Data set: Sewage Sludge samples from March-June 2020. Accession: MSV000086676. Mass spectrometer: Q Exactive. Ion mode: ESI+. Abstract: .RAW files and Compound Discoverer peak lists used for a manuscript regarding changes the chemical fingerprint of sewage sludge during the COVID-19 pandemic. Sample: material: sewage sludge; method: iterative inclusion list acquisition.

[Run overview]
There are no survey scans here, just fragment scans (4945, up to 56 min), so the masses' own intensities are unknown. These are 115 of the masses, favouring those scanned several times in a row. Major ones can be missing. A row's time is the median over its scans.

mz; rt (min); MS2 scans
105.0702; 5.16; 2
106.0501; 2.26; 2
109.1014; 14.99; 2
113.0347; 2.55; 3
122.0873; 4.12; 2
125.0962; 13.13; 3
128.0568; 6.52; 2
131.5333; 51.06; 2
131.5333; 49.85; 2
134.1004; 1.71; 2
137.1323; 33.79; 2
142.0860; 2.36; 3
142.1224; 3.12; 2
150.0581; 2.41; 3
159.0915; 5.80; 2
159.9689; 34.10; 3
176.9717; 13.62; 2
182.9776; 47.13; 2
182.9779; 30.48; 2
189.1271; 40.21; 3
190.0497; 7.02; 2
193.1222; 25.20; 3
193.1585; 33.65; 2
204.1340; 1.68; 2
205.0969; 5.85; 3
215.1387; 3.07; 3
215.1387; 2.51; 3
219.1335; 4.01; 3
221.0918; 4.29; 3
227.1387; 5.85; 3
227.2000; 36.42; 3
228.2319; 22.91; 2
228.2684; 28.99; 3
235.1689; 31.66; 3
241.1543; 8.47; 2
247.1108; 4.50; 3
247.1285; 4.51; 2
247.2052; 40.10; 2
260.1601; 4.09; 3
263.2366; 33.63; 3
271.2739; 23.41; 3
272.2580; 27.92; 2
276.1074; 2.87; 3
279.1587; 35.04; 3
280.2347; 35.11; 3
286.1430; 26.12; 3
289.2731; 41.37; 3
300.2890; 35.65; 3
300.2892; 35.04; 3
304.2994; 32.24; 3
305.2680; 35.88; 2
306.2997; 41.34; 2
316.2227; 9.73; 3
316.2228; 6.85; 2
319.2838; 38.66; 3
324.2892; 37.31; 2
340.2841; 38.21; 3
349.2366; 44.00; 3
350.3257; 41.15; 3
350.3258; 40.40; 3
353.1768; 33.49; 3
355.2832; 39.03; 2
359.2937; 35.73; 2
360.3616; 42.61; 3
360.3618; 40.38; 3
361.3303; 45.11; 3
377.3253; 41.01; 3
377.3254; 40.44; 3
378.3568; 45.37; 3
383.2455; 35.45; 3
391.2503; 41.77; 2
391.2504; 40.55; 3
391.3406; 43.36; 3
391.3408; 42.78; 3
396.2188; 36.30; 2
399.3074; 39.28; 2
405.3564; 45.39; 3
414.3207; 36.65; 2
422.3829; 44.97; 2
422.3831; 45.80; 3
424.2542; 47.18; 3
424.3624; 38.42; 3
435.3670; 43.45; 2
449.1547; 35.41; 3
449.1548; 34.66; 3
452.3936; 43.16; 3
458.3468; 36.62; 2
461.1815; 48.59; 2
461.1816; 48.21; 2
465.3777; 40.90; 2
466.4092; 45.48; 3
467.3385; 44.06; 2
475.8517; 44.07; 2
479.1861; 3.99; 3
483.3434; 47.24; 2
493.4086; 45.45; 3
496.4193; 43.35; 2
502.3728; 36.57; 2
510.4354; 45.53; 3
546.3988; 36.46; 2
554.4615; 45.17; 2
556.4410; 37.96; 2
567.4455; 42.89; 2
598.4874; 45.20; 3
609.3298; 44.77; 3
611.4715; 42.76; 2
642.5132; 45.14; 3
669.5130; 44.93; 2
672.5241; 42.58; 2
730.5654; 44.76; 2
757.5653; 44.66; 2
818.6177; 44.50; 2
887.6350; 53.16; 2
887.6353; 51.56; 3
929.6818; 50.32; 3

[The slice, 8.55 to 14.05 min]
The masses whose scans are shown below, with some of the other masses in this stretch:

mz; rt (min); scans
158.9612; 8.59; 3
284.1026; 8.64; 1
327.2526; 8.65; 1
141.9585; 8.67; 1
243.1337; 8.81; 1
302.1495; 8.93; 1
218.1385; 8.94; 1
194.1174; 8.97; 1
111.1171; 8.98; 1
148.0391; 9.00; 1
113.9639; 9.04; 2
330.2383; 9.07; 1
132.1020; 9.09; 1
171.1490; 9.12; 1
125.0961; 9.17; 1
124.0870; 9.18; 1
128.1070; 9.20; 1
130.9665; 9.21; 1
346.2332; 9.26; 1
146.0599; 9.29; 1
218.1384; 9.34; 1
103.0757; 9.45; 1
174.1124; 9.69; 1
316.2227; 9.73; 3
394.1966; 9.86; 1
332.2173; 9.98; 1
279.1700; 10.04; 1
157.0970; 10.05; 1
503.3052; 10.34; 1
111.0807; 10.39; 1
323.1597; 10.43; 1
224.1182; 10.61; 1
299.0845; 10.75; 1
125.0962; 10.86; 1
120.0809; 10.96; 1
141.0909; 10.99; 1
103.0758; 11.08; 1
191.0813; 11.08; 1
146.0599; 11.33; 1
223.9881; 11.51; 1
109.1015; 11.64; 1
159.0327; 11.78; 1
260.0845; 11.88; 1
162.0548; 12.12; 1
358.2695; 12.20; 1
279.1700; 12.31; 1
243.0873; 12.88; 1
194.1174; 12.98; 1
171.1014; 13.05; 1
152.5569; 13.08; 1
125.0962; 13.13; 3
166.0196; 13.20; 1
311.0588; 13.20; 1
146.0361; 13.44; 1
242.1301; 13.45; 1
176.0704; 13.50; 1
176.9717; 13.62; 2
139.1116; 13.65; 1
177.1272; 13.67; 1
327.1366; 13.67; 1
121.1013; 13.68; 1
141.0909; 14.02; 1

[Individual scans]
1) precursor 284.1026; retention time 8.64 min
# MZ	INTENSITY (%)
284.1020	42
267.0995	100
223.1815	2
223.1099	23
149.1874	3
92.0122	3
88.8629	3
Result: Ion formula probably C15H14N3O3+. A better scan would help confirm this.

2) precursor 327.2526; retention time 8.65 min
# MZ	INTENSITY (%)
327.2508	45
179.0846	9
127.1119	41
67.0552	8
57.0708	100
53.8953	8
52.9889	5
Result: Ion formula probably C19H35O4+.
Fragment ions: 57.0708 = C4H9+; 67.0552 = C5H7+; 127.1119 = C8H15O+; 327.2508 = C19H35O4+ (precursor)

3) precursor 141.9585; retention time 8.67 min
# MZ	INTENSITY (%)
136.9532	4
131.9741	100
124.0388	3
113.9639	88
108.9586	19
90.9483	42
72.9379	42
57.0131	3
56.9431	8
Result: Reads as inorganic or metal-containing ion. (p = 0.80)

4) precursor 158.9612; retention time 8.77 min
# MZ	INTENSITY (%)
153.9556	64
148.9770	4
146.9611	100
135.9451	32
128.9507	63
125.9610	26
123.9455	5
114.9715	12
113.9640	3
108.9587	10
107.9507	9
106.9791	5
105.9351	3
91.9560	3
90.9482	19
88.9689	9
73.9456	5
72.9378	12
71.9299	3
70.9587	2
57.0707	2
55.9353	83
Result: Reads as inorganic or metal-containing ion. (p = 0.80)

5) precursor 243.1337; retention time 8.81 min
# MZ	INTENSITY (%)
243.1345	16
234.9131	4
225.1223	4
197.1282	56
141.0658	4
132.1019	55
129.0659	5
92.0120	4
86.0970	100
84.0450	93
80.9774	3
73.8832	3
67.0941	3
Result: C11H19N2O4+; most likely C11H18N2O4 as [M+H]+. No structure assigned. (p = 0.82).
Fragment ions: 84.0450 = C4H6NO+; 86.0970 = C5H12N+; 129.0659 = C5H9N2O2+; 132.1019 = C6H14NO2+; 141.0658 = C6H9N2O2+; 197.1282 = C10H17N2O2+ (CH2O2 lost); 243.1345 = C11H19N2O4+ (precursor)
Chance of each structure for C11H18N2O4 [M+H]+: 0.04 3-(5-butan-2-yl-3,6-dioxopiperazin-2-yl)propanoic acid, CCC(C)C1NC(=O)C(CCC(=O)O)NC1=O; 0.04 PyroglutamylIsoleucine, CCC(C)C(NC(=O)C1CCC(=O)N1)C(=O)O; 0.04 Pyroglutamylleucine, CC(C)CC(NC(=O)C1CCC(=O)N1)C(=O)O; 0.88 other

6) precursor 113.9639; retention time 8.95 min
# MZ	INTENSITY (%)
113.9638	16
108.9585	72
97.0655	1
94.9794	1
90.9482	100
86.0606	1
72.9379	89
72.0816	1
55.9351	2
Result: Probably not a sample metabolite as such: iron adduct ion, FeC2H4NO+. (p = 0.97)

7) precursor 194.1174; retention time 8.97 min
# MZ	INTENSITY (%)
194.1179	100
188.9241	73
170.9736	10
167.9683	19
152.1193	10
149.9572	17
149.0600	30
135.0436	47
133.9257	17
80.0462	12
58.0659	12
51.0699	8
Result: Ion formula C11H16NO2+; adduct and structure open. A better scan would help confirm this.

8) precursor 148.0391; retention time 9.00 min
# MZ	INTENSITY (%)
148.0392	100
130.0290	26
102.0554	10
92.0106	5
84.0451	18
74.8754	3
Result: C8H6NO2+; most likely C8H5NO2 as [M+H]+. No structure assigned.

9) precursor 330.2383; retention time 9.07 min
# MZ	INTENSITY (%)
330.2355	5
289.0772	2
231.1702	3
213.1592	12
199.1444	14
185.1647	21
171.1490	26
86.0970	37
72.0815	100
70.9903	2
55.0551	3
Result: Tentatively Val-Val-Ile, CCC(C)C(NC(=O)C(NC(=O)C(N)C(C)C)C(C)C)C(=O)O or a related isomer (C16H31N3O4, [M+H]+). (p = 0.53).
Fragment ions: 72.0815 = C4H10N+; 86.0970 = C5H12N+; 171.1490 = C9H19N2O+; 185.1647 = C10H21N2O+; 199.1444 = C10H19N2O2+
Chance of each structure for C16H31N3O4 [M+H]+: 0.21 Val-Val-Ile, CCC(C)C(NC(=O)C(NC(=O)C(N)C(C)C)C(C)C)C(=O)O; 0.13 Val-Ile-Val, CCC(C)C(NC(=O)C(N)C(C)C)C(=O)NC(C(=O)O)C(C)C; 0.66 other

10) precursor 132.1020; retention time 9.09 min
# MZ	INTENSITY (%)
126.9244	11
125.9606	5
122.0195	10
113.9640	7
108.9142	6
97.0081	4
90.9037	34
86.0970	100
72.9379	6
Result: Tentatively Leucine, CC(C)CC(N)C(=O)O or a related isomer (C6H13NO2, [M+H]+). (p = 0.56).
Fragment ions: 86.0970 = C5H12N+ (CH2O2 lost)

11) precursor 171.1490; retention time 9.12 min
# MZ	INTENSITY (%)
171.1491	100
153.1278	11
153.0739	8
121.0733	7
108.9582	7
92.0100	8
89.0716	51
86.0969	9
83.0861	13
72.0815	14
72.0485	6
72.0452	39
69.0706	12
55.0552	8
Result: C9H19N2O+; most likely C9H18N2O as [M+H]+. No structure assigned. (p = 0.86).
Fragment ions: 55.0552 = C4H7+; 69.0706 = C5H9+; 72.0452 = C3H6NO+ (C6H13N lost); 72.0815 = C4H10N+ (C5H9NO lost); 83.0861 = C6H11+ (C3H8N2O lost); 86.0969 = C5H12N+ (C4H7NO lost); 89.0716 = C3H9N2O+ (C6H10 lost); 171.1491 = C9H19N2O+ (precursor)
Chance of each structure for C9H18N2O [M+H]+: 0.25 3-Cyclohexyl-1,1-dimethylurea, CN(C)C(=O)NC1CCCCC1; 0.75 other

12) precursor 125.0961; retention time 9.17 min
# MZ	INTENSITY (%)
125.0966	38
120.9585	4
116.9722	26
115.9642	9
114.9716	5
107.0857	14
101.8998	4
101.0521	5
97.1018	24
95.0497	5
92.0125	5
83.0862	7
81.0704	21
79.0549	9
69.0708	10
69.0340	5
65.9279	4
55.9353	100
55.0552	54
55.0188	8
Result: Ion formula C8H13O+; adduct and structure open.

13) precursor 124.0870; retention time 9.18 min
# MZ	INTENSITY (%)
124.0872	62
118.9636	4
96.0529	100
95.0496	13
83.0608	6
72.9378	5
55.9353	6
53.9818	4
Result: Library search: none. No confident formula. Small ions: 95.0496 C6H7O+, 83.0608 C4H7N2+.

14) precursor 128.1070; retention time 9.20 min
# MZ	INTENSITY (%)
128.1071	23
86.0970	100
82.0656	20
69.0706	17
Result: C7H14NO+; most likely C7H13NO as [M+H]+. No structure assigned. (p = 0.84).
Fragment ions: 69.0706 = C5H9+ (C2H5NO lost); 82.0656 = C5H8N+ (C2H6O lost); 86.0970 = C5H12N+ (C2H2O lost); 128.1071 = C7H14NO+ (precursor)
Chance of each structure for C7H13NO [M+H]+: 0.47 1-acetylpiperidine, CC(=O)N1CCCCC1; 0.05 N-(3-methylbut-3-en-2-yl)acetamide, C=C(C)C(C)NC(C)=O; 0.48 other

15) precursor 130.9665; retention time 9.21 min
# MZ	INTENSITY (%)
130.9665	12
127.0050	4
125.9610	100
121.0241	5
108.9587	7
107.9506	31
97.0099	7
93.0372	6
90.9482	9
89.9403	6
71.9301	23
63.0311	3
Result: Reads as inorganic or metal-containing ion. (p = 0.80)

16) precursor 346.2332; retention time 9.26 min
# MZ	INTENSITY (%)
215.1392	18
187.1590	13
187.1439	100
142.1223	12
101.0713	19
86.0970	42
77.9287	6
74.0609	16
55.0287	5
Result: Tentatively Thr-Ile-Leu, CCC(C)C(NC(=O)C(N)C(C)O)C(=O)NC(CC(C)C)C(=O)O or a related isomer (C16H31N3O5, [M+H]+). (p = 0.51).
Fragment ions: 55.0287 = C2H3N2+; 74.0609 = C3H8NO+; 86.0970 = C5H12N+; 101.0713 = C4H9N2O+; 142.1223 = C8H16NO+; 187.1439 = C9H19N2O2+; 215.1392 = C10H19N2O3+
Chance of each structure for C16H31N3O5 [M+H]+: 0.09 Thr-Ile-Leu, CCC(C)C(NC(=O)C(N)C(C)O)C(=O)NC(CC(C)C)C(=O)O; 0.05 Thr-Ile-Ile, CCC(C)C(NC(=O)C(NC(=O)C(N)C(C)O)C(C)CC)C(=O)O; 0.05 Thr-Leu-Leu, CC(C)CC(NC(=O)C(CC(C)C)NC(=O)C(N)C(C)O)C(=O)O; 0.04 Thr-Leu-Ile, CCC(C)C(NC(=O)C(CC(C)C)NC(=O)C(N)C(C)O)C(=O)O; 0.77 other

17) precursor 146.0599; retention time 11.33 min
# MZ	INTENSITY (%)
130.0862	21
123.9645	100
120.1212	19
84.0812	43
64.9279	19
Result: Ion formula probably C9H8NO+. Much of the strong signal is not assigned to this ion.

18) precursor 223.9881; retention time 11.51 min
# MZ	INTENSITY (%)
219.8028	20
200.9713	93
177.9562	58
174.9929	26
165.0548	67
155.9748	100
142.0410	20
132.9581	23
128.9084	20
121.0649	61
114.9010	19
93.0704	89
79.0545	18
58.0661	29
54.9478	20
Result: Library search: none. No confident formula.

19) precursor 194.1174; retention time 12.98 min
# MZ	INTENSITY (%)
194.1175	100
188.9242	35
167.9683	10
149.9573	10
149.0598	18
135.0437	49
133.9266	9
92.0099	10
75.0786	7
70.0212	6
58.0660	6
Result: Ion formula C11H16NO2+; adduct and structure open.

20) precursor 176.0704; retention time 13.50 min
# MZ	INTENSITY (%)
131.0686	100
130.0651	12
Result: C10H10NO2+; most likely C10H9NO2 as [M+H]+. No structure assigned. Much of the strong signal is not assigned to this ion.

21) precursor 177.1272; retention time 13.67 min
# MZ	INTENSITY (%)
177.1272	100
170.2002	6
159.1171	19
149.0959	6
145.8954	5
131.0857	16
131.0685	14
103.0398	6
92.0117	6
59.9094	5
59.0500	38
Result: Ion formula C12H17O+; adduct and structure open. (p = 0.99).
Fragment ions: 59.0500 = C3H7O+; 131.0857 = C10H11+ (C2H6O lost); 149.0959 = C10H13O+ (C2H4 lost); 159.1171 = C12H15+ (H2O lost); 177.1272 = C12H17O+ (precursor)

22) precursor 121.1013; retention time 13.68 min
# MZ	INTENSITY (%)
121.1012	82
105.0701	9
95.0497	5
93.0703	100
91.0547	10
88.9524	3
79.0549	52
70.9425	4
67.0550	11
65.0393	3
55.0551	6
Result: Ion formula C9H13+; adduct and structure open. Possibly formed in the source. (p = 1.00).
Fragment ions: 55.0551 = C4H7+ (C5H6 lost); 67.0550 = C5H7+ (C4H6 lost); 79.0549 = C6H7+ (C3H6 lost); 91.0547 = C7H7+ (C2H6 lost); 93.0703 = C7H9+ (C2H4 lost); 105.0701 = C8H9+ (CH4 lost); 121.1012 = C9H13+ (precursor)

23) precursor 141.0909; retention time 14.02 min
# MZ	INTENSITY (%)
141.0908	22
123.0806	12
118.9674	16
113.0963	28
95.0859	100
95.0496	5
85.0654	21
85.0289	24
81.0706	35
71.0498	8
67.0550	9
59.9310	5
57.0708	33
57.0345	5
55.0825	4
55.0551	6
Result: Ion formula C8H13O2+; adduct and structure open. (p = 1.00).
Fragment ions: 55.0551 = C4H7+ (C4H6O2 lost); 57.0345 = C3H5O+ (C5H8O lost); 57.0708 = C4H9+ (C4H4O2 lost); 67.0550 = C5H7+ (C3H6O2 lost); 71.0498 = C4H7O+ (C4H6O lost); 81.0706 = C6H9+ (C2H4O2 lost); 85.0289 = C4H5O2+ (C4H8 lost); 85.0654 = C5H9O+ (C3H4O lost); 95.0496 = C6H7O+ (C2H6O lost); 95.0859 = C7H11+ (CH2O2 lost); 113.0963 = C7H13O+ (CO lost); 123.0806 = C8H11O+ (H2O lost); 141.0908 = C8H13O2+ (precursor)
Chance of each structure for C8H14O3 [M+H-H2O]+: 0.32 4-keto-n-caprylic acid, CCCCC(=O)CCC(=O)O; 0.68 other

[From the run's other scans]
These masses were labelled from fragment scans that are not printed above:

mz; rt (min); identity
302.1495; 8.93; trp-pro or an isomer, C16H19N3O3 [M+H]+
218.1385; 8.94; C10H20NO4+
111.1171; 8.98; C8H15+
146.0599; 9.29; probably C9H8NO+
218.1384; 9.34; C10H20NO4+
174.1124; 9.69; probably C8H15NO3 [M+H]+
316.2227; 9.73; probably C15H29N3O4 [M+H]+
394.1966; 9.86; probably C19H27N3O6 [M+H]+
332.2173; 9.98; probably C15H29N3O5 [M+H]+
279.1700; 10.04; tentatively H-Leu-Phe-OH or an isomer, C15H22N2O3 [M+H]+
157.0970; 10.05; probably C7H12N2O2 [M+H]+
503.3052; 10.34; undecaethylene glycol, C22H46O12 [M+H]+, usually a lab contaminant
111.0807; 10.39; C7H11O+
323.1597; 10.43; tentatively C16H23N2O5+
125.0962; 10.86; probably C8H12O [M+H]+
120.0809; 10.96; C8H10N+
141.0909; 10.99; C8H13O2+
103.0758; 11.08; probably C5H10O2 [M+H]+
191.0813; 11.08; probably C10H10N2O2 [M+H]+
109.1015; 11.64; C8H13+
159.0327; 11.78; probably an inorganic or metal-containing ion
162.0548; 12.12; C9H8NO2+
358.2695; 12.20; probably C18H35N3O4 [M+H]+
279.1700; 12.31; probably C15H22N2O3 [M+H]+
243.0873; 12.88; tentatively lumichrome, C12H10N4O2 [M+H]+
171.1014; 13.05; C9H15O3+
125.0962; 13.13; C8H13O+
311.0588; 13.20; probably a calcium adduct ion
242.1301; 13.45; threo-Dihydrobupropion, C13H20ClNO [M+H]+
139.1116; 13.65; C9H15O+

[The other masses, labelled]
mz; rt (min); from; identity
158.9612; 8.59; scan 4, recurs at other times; probably an inorganic or metal-containing ion (perhaps background, or a peak's tail)
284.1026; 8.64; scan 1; tentatively C15H14N3O3+
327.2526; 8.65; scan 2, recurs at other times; tentatively C19H35O4+ (perhaps background, or a peak's tail)
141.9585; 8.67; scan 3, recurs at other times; probably an inorganic or metal-containing ion (perhaps background, or a peak's tail)
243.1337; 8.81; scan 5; probably C11H18N2O4 [M+H]+
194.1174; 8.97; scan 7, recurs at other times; probably C11H16NO2+ (perhaps background, or a peak's tail)
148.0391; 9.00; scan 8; probably C8H5NO2 [M+H]+
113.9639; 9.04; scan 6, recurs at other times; probably an iron adduct ion (perhaps background, or a peak's tail)
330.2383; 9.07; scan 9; tentatively Val-Val-Ile or an isomer, C16H31N3O4 [M+H]+
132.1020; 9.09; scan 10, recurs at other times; tentatively Leucine or an isomer, C6H13NO2 [M+H]+ (perhaps background, or a peak's tail)
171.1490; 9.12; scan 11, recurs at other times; probably C9H18N2O [M+H]+ (perhaps background, or a peak's tail)
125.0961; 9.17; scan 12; probably C8H13O+
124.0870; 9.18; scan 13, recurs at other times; no label (perhaps background, or a peak's tail)
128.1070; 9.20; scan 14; probably C7H13NO [M+H]+
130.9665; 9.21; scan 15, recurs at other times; probably an inorganic or metal-containing ion (perhaps background, or a peak's tail)
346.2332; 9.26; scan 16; tentatively Thr-Ile-Leu or an isomer, C16H31N3O5 [M+H]+
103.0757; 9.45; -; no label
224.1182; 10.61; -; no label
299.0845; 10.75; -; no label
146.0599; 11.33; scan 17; tentatively C9H8NO+ (the spectrum may be mixed)
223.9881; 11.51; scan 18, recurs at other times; no label (perhaps background, or a peak's tail)
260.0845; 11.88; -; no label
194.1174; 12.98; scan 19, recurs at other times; probably C11H16NO2+ (perhaps background, or a peak's tail)
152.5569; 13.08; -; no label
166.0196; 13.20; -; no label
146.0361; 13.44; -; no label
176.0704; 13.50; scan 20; probably C10H9NO2 [M+H]+ (the spectrum may be mixed)
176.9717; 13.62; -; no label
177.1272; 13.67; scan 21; C12H17O+
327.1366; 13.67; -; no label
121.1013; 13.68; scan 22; C9H13+
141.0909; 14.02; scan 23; C8H13O2+